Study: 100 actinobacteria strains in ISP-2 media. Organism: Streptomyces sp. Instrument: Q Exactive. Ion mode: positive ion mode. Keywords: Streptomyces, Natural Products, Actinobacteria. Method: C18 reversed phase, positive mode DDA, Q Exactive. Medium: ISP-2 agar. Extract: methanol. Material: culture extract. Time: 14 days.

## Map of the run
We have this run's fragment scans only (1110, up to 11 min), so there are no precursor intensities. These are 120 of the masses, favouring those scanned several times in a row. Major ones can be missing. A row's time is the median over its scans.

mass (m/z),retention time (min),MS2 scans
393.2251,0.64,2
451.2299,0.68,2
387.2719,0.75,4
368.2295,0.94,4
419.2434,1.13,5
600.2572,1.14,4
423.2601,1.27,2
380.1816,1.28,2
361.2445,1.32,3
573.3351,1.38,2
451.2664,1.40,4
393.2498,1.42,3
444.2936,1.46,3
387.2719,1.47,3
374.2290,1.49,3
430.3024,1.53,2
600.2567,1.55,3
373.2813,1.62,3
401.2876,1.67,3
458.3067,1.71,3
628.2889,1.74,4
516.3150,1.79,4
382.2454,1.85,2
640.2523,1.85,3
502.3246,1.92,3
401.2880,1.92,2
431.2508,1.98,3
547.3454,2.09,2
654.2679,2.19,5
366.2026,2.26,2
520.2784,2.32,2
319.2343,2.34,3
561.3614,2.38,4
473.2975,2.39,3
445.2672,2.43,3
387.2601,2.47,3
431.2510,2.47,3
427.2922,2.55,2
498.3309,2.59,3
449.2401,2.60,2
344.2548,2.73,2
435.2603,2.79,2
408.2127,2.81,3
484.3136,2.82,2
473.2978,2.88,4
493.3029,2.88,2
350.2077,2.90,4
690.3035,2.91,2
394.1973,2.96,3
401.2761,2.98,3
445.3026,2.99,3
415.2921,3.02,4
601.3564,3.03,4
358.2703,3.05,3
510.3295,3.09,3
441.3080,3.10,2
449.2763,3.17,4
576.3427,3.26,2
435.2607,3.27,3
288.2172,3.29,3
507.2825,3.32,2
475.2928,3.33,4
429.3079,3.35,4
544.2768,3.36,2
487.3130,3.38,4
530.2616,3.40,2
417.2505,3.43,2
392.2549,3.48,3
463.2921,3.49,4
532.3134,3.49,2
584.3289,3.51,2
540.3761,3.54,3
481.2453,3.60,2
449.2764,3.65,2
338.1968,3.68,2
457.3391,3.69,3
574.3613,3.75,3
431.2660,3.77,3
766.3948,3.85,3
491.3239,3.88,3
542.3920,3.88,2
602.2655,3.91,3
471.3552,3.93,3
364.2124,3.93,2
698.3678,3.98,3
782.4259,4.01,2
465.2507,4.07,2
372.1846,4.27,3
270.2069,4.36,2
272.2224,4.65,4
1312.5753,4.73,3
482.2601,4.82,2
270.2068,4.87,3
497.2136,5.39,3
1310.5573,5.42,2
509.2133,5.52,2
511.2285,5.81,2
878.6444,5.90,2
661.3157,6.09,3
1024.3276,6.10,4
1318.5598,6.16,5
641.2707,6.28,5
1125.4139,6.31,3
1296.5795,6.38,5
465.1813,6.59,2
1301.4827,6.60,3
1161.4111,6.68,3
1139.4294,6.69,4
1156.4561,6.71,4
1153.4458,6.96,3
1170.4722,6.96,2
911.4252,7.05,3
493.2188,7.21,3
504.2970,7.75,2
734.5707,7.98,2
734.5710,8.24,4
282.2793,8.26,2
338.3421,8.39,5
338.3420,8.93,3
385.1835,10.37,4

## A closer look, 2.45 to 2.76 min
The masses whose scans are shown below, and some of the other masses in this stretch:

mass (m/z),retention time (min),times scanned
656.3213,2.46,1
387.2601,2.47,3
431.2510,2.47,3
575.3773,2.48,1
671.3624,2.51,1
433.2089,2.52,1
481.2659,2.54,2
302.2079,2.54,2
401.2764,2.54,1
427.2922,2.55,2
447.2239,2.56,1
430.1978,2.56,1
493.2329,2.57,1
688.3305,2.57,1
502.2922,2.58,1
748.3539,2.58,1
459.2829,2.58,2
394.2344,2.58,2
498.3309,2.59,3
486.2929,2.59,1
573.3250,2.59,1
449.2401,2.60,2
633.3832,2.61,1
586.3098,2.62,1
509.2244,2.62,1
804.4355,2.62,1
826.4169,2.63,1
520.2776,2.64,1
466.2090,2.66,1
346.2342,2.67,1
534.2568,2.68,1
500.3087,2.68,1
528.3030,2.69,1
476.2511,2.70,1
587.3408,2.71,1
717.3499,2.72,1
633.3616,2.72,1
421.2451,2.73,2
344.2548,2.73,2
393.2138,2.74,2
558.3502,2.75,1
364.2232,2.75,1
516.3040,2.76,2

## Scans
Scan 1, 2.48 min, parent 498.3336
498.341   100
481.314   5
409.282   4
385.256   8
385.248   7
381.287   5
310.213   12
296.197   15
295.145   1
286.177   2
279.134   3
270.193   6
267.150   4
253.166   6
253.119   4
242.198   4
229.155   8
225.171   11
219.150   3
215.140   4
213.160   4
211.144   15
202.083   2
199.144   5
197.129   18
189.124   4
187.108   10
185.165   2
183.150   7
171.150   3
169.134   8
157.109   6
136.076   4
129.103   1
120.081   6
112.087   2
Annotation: Low-mass fragments fit 171.150 C9H19N2O+, 169.134 C9H17N2O+, 157.109 C6H13N4O+, 136.076 C8H10NO+, 129.103 C6H13N2O+, 120.081 C8H10N+, 112.087 C5H10N3+.

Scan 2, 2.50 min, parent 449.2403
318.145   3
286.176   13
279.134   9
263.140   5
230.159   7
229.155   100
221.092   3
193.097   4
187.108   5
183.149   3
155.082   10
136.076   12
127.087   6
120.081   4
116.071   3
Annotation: C22H33N4O6+; most likely C22H32N4O6 as [M+H]+. No structure assigned. Confidence 0.96. Likely class: Polypeptides.
Annotated peaks: 127.087 C6H11N2O+; 136.076 C8H10NO+; 155.082 C7H11N2O2+; 187.108 C8H15N2O3+; 229.155 C11H21N2O3+; 263.140 C14H19N2O3+; 279.134 C14H19N2O4+; 286.176 C13H24N3O4+

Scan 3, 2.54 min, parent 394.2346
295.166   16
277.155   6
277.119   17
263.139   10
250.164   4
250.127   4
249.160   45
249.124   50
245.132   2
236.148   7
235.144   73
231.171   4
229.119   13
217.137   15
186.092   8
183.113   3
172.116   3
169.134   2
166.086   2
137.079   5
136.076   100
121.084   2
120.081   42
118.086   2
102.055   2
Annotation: C20H32N3O5+; most likely C20H31N3O5 as [M+H]+. No structure assigned. Confidence 0.96.
Annotated peaks: 120.081 C8H10N+; 136.076 C8H10NO+; 186.092 C12H12NO+; 229.119 C10H17N2O4+; 231.171 C11H23N2O3+; 235.144 C13H19N2O2+; 249.124 C13H17N2O3+; 249.160 C14H21N2O2+; 263.139 C14H19N2O3+; 277.119 C14H17N2O4+; 277.155 C15H21N2O3+; 295.166 C15H23N2O4+ (loss of C5H9NO)

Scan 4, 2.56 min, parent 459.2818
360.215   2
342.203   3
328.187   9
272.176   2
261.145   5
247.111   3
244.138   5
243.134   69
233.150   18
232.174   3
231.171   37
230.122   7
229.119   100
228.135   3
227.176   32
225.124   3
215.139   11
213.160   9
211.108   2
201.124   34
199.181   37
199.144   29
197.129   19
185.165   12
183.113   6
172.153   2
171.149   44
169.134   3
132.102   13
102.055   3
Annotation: C21H39N4O7+; most likely C21H38N4O7 as [M+H]+. No structure assigned. Confidence 0.97.
Annotated peaks: 132.102 C6H14NO2+; 171.149 C9H19N2O+; 183.113 C9H15N2O2+; 185.165 C10H21N2O+; 197.129 C10H17N2O2+; 199.144 C10H19N2O2+; 199.181 C11H23N2O+; 201.124 C9H17N2O3+; 213.160 C11H21N2O2+; 215.139 C10H19N2O3+; 227.176 C12H23N2O2+; 229.119 C10H17N2O4+; 231.171 C11H23N2O3+; 233.150 C10H21N2O4+; 243.134 C11H19N2O4+; 261.145 C11H21N2O5+; 328.187 C15H26N3O5+

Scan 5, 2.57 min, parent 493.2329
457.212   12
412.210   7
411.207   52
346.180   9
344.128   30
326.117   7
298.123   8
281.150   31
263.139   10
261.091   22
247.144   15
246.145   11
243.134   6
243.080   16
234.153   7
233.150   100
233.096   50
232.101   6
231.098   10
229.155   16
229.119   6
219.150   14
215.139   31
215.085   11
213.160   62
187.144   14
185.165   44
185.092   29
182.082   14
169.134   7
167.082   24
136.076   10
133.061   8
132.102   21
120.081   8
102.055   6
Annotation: C20H37N4O8S+; most likely C20H36N4O8S as [M+H]+. No structure assigned. Confidence 0.98.
Annotated peaks: 102.055 C4H8NO2+; 120.081 C8H10N+; 132.102 C6H14NO2+; 133.061 C4H9N2O3+; 136.076 C8H10NO+; 167.082 C8H11N2O2+; 169.134 C9H17N2O+; 182.082 C9H12NO3+; 185.092 C8H13N2O3+; 185.165 C10H21N2O+; 187.144 C9H19N2O2+; 213.160 C11H21N2O2+; 215.139 C10H19N2O3+; 219.150 C13H19N2O+; 229.119 C10H17N2O4+; 229.155 C11H21N2O3+; 231.098 C9H15N2O5+; 232.101 C10H18NO3S+; 233.150 C10H21N2O4+; 243.134 C11H19N2O4+; 246.145 C10H20N3O4+; 247.144 C14H19N2O2+; 263.139 C14H19N2O3+; 281.150 C14H21N2O4+; 298.123 C13H20N3O3S+; 344.128 C14H22N3O5S+; 346.180 C15H28N3O4S+; 411.207 C19H31N4O4S+; 457.212 C20H33N4O6S+ (loss of 2 H2O)

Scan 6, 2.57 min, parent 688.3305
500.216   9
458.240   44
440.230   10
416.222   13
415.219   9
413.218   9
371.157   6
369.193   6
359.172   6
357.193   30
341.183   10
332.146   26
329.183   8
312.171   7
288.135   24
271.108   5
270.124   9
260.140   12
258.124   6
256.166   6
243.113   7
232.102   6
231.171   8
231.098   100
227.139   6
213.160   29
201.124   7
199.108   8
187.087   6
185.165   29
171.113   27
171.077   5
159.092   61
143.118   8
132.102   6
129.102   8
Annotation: Tentative composition C32H46N7O10+. Confidence 0.81.
Annotated peaks: 129.102 C6H13N2O+; 132.102 C6H14NO2+; 143.118 C7H15N2O+; 159.092 C10H11N2+; 171.077 C7H11N2O3+; 171.113 C8H15N2O2+; 185.165 C10H21N2O+; 187.087 C11H11N2O+; 199.108 C9H15N2O3+; 201.124 C9H17N2O3+; 213.160 C11H21N2O2+; 227.139 C11H19N2O3+; 231.098 C9H15N2O5+; 231.171 C11H23N2O3+; 243.113 C14H15N2O2+; 256.166 C12H22N3O3+; 258.124 C14H16N3O2+; 260.140 C14H18N3O2+; 270.124 C15H16N3O2+; 271.108 C15H15N2O3+; 288.135 C15H18N3O3+; 312.171 C18H22N3O2+; 329.183 C14H25N4O5+; 332.146 C13H22N3O7+; 341.183 C15H25N4O5+; 357.193 C19H25N4O3+; 359.172 C18H23N4O4+; 369.193 C20H25N4O3+; 371.157 C15H23N4O7+; 415.219 C18H31N4O7+; 416.222 C27H30NO3+; 440.230 C23H30N5O4+

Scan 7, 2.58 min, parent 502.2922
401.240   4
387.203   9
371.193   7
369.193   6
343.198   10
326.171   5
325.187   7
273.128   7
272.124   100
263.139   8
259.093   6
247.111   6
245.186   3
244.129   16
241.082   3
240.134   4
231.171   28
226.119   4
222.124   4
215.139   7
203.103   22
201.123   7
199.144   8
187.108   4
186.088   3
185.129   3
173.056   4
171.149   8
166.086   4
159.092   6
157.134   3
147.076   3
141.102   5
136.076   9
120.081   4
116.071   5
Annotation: Low-mass fragments fit 171.149 C9H19N2O+, 159.092 C10H11N2+, 136.076 C8H10NO+.

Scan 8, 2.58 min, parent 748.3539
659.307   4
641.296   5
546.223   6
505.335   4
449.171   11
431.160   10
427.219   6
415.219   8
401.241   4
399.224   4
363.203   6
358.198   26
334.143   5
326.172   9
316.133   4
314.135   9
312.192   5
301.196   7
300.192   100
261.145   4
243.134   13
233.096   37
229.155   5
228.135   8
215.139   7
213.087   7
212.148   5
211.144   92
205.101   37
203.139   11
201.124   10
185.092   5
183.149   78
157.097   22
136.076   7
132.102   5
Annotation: Low-mass fragments fit 157.097 C7H13N2O2+, 136.076 C8H10NO+.

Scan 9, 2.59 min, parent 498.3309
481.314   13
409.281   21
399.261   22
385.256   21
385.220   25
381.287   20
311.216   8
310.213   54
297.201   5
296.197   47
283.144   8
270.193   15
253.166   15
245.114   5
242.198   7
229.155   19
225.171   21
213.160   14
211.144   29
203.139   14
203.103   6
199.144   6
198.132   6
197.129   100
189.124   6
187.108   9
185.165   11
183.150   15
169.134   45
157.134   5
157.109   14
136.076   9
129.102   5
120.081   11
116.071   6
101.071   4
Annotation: Low-mass fragments fit 169.134 C9H17N2O+, 157.109 C6H13N4O+, 136.076 C8H10NO+, 129.102 C6H13N2O+, 120.081 C8H10N+, 116.071 C5H10NO2+.

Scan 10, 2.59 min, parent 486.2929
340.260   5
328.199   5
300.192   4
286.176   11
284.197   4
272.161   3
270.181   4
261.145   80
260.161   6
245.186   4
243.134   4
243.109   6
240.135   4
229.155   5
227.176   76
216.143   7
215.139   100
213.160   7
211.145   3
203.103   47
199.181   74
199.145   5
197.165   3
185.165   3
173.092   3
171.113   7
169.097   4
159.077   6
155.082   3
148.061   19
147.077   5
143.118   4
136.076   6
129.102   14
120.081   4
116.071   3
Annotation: Tentative composition C22H40N5O7+. Confidence 0.81.
Annotated peaks: 129.102 C6H13N2O+; 136.076 C8H10NO+; 147.077 C5H11N2O3+; 148.061 C5H10NO4+; 159.077 C6H11N2O3+; 171.113 C8H15N2O2+; 199.145 C10H19N2O2+; 199.181 C11H23N2O+; 203.103 C8H15N2O4+; 213.160 C11H21N2O2+; 215.139 C10H19N2O3+; 227.176 C12H23N2O2+; 229.155 C11H21N2O3+; 243.109 C9H15N4O4+; 243.134 C11H19N2O4+; 245.186 C12H25N2O3+; 260.161 C11H22N3O4+; 261.145 C11H21N2O5+; 286.176 C13H24N3O4+; 328.199 C14H26N5O4+; 340.260 C18H34N3O3+

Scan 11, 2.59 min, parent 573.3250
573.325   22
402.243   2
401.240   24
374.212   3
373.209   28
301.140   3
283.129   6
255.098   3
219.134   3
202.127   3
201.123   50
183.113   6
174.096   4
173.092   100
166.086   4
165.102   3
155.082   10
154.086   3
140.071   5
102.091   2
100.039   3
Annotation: C25H45N6O9+; most likely C25H44N6O9 as [M+H]+. No structure assigned. Confidence 0.99. Likely class: Macrolactams.
Annotated peaks: 140.071 C7H10NO2+; 155.082 C7H11N2O2+; 166.086 C9H12NO2+; 173.092 C7H13N2O3+; 183.113 C9H15N2O2+; 201.123 C9H17N2O3+; 283.129 C13H19N2O5+; 373.209 C16H29N4O6+; 401.240 C18H33N4O6+; 573.325 C25H45N6O9+ precursor
Structure candidates for C25H44N6O9 [M+H]+, most likely first: O=C1CCC(=O)N(O)CCCCCNC(=O)CCC(=O)N(O)CCCCNC(=O)CCC(=O)N(O)CCCCN1, p=18%; O=C1CCC(=O)N(O)CCCCCNC(=O)CCC(=O)N(O)CCCNC(=O)CCC(=O)N(O)CCCCCN1 (in silico), p=7%; other, p=75%

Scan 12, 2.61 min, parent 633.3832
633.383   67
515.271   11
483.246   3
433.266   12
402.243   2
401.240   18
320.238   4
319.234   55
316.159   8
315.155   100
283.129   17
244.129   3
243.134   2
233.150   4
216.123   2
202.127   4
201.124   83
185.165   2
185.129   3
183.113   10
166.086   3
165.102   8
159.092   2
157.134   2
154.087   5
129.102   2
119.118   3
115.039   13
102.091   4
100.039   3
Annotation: C28H53N6O10+; most likely C28H52N6O10 as [M+H]+. No structure assigned. Confidence 0.98. Likely class: Fatty Acyls.
Annotated peaks: 115.039 C5H7O3+; 154.087 C8H12NO2+; 165.102 C9H13N2O+; 183.113 C9H15N2O2+; 201.124 C9H17N2O3+; 233.150 C10H21N2O4+; 283.129 C13H19N2O5+; 315.155 C14H23N2O6+; 319.234 C14H31N4O4+; 401.240 C18H33N4O6+; 433.266 C19H37N4O7+; 515.271 C23H39N4O9+; 633.383 C28H53N6O10+ precursor

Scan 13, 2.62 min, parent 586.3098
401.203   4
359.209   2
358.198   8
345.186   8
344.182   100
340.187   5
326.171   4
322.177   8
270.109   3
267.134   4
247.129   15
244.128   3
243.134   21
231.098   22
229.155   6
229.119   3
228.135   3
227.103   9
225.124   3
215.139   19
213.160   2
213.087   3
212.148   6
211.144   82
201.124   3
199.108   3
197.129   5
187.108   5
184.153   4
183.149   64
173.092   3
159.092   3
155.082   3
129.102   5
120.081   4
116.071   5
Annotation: C26H44N5O10+; most likely C26H43N5O10 as [M+H]+. No structure assigned. Confidence 1.00.
Annotated peaks: 116.071 C5H10NO2+; 129.102 C6H13N2O+; 183.149 C10H19N2O+; 187.108 C8H15N2O3+; 197.129 C10H17N2O2+; 211.144 C11H19N2O2+; 215.139 C10H19N2O3+; 227.103 C10H15N2O4+; 229.155 C11H21N2O3+; 231.098 C9H15N2O5+; 243.134 C11H19N2O4+; 247.129 C10H19N2O5+; 267.134 C13H19N2O4+; 322.177 C16H24N3O4+; 326.171 C15H24N3O5+; 340.187 C16H26N3O5+; 344.182 C15H26N3O6+; 358.198 C16H28N3O6+; 401.203 C17H29N4O7+

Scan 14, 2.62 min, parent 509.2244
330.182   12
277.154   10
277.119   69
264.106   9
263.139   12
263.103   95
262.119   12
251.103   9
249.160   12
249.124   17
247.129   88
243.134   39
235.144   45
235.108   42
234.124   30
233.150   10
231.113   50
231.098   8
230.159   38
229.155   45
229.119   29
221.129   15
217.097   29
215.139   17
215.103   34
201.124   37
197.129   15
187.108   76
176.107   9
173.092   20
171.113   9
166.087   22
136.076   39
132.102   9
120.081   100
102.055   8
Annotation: Tentative composition C23H33N4O9+. Confidence 0.57.
Annotated peaks: 102.055 C4H8NO2+; 120.081 C8H10N+; 132.102 C6H14NO2+; 136.076 C8H10NO+; 166.087 C9H12NO2+; 171.113 C8H15N2O2+; 173.092 C7H13N2O3+; 176.107 C11H14NO+; 187.108 C8H15N2O3+; 197.129 C10H17N2O2+; 201.124 C9H17N2O3+; 215.103 C9H15N2O4+; 215.139 C10H19N2O3+; 217.097 C12H13N2O2+; 221.129 C12H17N2O2+; 229.119 C10H17N2O4+; 229.155 C11H21N2O3+; 231.098 C9H15N2O5+; 231.113 C13H15N2O2+; 233.150 C10H21N2O4+; 234.124 C12H16N3O2+; 235.108 C12H15N2O3+; 235.144 C13H19N2O2+; 243.134 C11H19N2O4+; 247.129 C10H19N2O5+; 249.124 C13H17N2O3+; 249.160 C14H21N2O2+; 251.103 C12H15N2O4+; 262.119 C13H16N3O3+; 263.103 C13H15N2O4+; 263.139 C14H19N2O3+; 277.119 C14H17N2O4+; 277.154 C15H21N2O3+; 330.182 C18H24N3O3+

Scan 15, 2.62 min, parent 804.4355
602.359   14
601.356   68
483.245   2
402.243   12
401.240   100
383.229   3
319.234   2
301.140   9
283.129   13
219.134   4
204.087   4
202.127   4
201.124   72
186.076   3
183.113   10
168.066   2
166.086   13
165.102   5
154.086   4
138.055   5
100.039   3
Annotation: C35H62N7O14+; most likely C35H61N7O14 as [M+H]+. No structure assigned. Confidence 0.82.
Annotated peaks: 138.055 C7H8NO2+; 165.102 C9H13N2O+; 166.086 C9H12NO2+; 183.113 C9H15N2O2+; 201.124 C9H17N2O3+; 204.087 C8H14NO5+; 283.129 C13H19N2O5+; 301.140 C13H21N2O6+; 601.356 C27H49N6O9+
Structure candidates for C35H61N7O14 [M+H]+, most likely first: CC(=O)NC1C(ON2CCCCCNC(=O)CCC(=O)N(O)CCCCCNC(=O)CCC(=O)N(O)CCCCCNC(=O)CCC2=O)OC(CO)C(O)C1O (in silico), p=12%; other, p=88%

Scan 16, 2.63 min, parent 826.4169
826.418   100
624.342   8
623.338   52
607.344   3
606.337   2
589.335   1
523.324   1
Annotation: Elutes with scan 15, and together they fit one molecule, C35H61N7O14, as [M+H]+ there and [M+Na]+ here. The ion is then C35H61N7NaO14+.
Annotated peaks: 623.338 C27H48N6NaO9+; 826.418 C35H61N7NaO14+ precursor

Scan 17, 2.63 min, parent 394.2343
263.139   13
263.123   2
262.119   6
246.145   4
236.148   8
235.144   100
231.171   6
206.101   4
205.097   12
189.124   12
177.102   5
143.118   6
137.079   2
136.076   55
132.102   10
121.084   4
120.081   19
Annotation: C20H32N3O5+; most likely C20H31N3O5 as [M+H]+. No structure assigned. Confidence 0.96.
Annotated peaks: 120.081 C8H10N+; 132.102 C6H14NO2+; 136.076 C8H10NO+; 143.118 C7H15N2O+; 177.102 C10H13N2O+; 189.124 C8H17N2O3+; 205.097 C11H13N2O2+; 231.171 C11H23N2O3+; 235.144 C13H19N2O2+; 262.119 C13H16N3O3+; 263.139 C14H19N2O3+
Structure candidates for C20H31N3O5 [M+H]+, most likely first: Tyr-Val-Leu, CC(C)CC(NC(=O)C(NC(=O)C(N)Cc1ccc(O)cc1)C(C)C)C(=O)O, p=11%; Tyr-Val-Ile, CCC(C)C(NC(=O)C(NC(=O)C(N)Cc1ccc(O)cc1)C(C)C)C(=O)O, p=7%; other, p=82%

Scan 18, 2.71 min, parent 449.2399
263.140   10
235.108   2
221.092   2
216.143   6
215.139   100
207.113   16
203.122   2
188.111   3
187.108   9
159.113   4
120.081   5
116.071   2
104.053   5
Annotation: C22H33N4O6+; most likely C22H32N4O6 as [M+H]+. No structure assigned. Confidence 0.99.
Annotated peaks: 120.081 C8H10N+; 159.113 C7H15N2O2+; 187.108 C8H15N2O3+; 207.113 C11H15N2O2+; 215.139 C10H19N2O3+; 263.140 C14H19N2O3+
Structure candidates for C22H32N4O6 [M+H]+, most likely first: CC(C)C(NC(=O)C1CCCN1C(=O)C(Cc1ccccc1)NC(=O)C(N)CO)C(=O)O (in silico), p=7%; CC(N)C(=O)NC(Cc1ccc(O)cc1)C(=O)N1CCCC1C(=O)NC(C(=O)O)C(C)C (in silico), p=4%; other, p=89%

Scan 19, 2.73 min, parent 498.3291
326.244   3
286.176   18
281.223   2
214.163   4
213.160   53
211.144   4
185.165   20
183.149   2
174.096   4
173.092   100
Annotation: C24H44N5O6+; most likely C24H43N5O6 as [M+H]+. No structure assigned. Confidence 1.00.
Annotated peaks: 173.092 C7H13N2O3+; 185.165 C10H21N2O+; 211.144 C11H19N2O2+; 213.160 C11H21N2O2+; 286.176 C13H24N3O4+

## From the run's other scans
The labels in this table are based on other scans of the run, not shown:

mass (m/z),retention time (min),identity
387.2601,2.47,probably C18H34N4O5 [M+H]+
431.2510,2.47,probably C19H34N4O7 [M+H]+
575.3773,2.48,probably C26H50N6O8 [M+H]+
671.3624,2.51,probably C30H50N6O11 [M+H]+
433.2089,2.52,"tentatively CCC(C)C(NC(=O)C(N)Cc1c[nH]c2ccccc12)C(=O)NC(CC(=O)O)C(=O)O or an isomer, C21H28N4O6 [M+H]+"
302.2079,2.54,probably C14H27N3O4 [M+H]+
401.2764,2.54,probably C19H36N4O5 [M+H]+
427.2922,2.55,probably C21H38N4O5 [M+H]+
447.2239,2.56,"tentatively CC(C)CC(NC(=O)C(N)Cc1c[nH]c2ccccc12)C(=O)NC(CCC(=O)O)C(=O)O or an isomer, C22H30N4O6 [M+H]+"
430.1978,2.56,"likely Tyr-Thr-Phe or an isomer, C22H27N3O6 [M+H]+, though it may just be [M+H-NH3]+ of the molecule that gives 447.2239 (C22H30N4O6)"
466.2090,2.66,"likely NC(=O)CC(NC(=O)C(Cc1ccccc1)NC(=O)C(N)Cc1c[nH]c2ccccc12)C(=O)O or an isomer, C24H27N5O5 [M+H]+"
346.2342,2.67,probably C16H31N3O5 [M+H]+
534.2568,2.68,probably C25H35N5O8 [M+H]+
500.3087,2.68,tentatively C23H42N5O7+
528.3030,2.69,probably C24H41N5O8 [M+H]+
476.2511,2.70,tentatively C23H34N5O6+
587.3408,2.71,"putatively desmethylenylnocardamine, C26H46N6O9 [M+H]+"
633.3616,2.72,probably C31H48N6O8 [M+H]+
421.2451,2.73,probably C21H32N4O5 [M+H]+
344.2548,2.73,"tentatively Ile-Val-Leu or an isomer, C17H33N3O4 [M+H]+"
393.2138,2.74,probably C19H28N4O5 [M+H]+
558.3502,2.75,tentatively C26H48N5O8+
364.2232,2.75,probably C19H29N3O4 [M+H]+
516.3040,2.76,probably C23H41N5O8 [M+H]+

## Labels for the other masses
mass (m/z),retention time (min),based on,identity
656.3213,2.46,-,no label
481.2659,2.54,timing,probably [M+Na]+ of the molecule that gives 459.2829 (C21H38N4O7)
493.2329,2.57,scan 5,probably C20H36N4O8S [M+H]+
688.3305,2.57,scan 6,tentatively C32H46N7O10+
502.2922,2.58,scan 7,no label
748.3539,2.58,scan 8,no label
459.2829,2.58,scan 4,probably C21H38N4O7 [M+H]+
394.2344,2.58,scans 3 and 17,probably C20H31N3O5 [M+H]+
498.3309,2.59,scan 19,probably C24H43N5O6 [M+H]+
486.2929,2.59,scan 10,tentatively C22H40N5O7+
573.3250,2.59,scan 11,probably C25H44N6O9 [M+H]+
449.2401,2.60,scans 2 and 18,probably C22H32N4O6 [M+H]+
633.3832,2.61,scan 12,probably C28H52N6O10 [M+H]+
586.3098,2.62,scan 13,probably C26H43N5O10 [M+H]+
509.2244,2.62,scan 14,tentatively C23H33N4O9+
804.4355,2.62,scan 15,probably C35H61N7O14 [M+H]+
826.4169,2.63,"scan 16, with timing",probably [M+Na]+ of the molecule that gives 804.4355 (C35H61N7O14)
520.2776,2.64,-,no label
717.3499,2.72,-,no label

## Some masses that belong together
- At 2.58 min, 2 masses probably come from one molecule, C21H38N4O7: 459.2829 [M+H]+ and 481.2659 [M+Na]+.
- At 2.62 min, 2 masses probably come from one molecule, C35H61N7O14: 804.4355 [M+H]+ and 826.4169 [M+Na]+.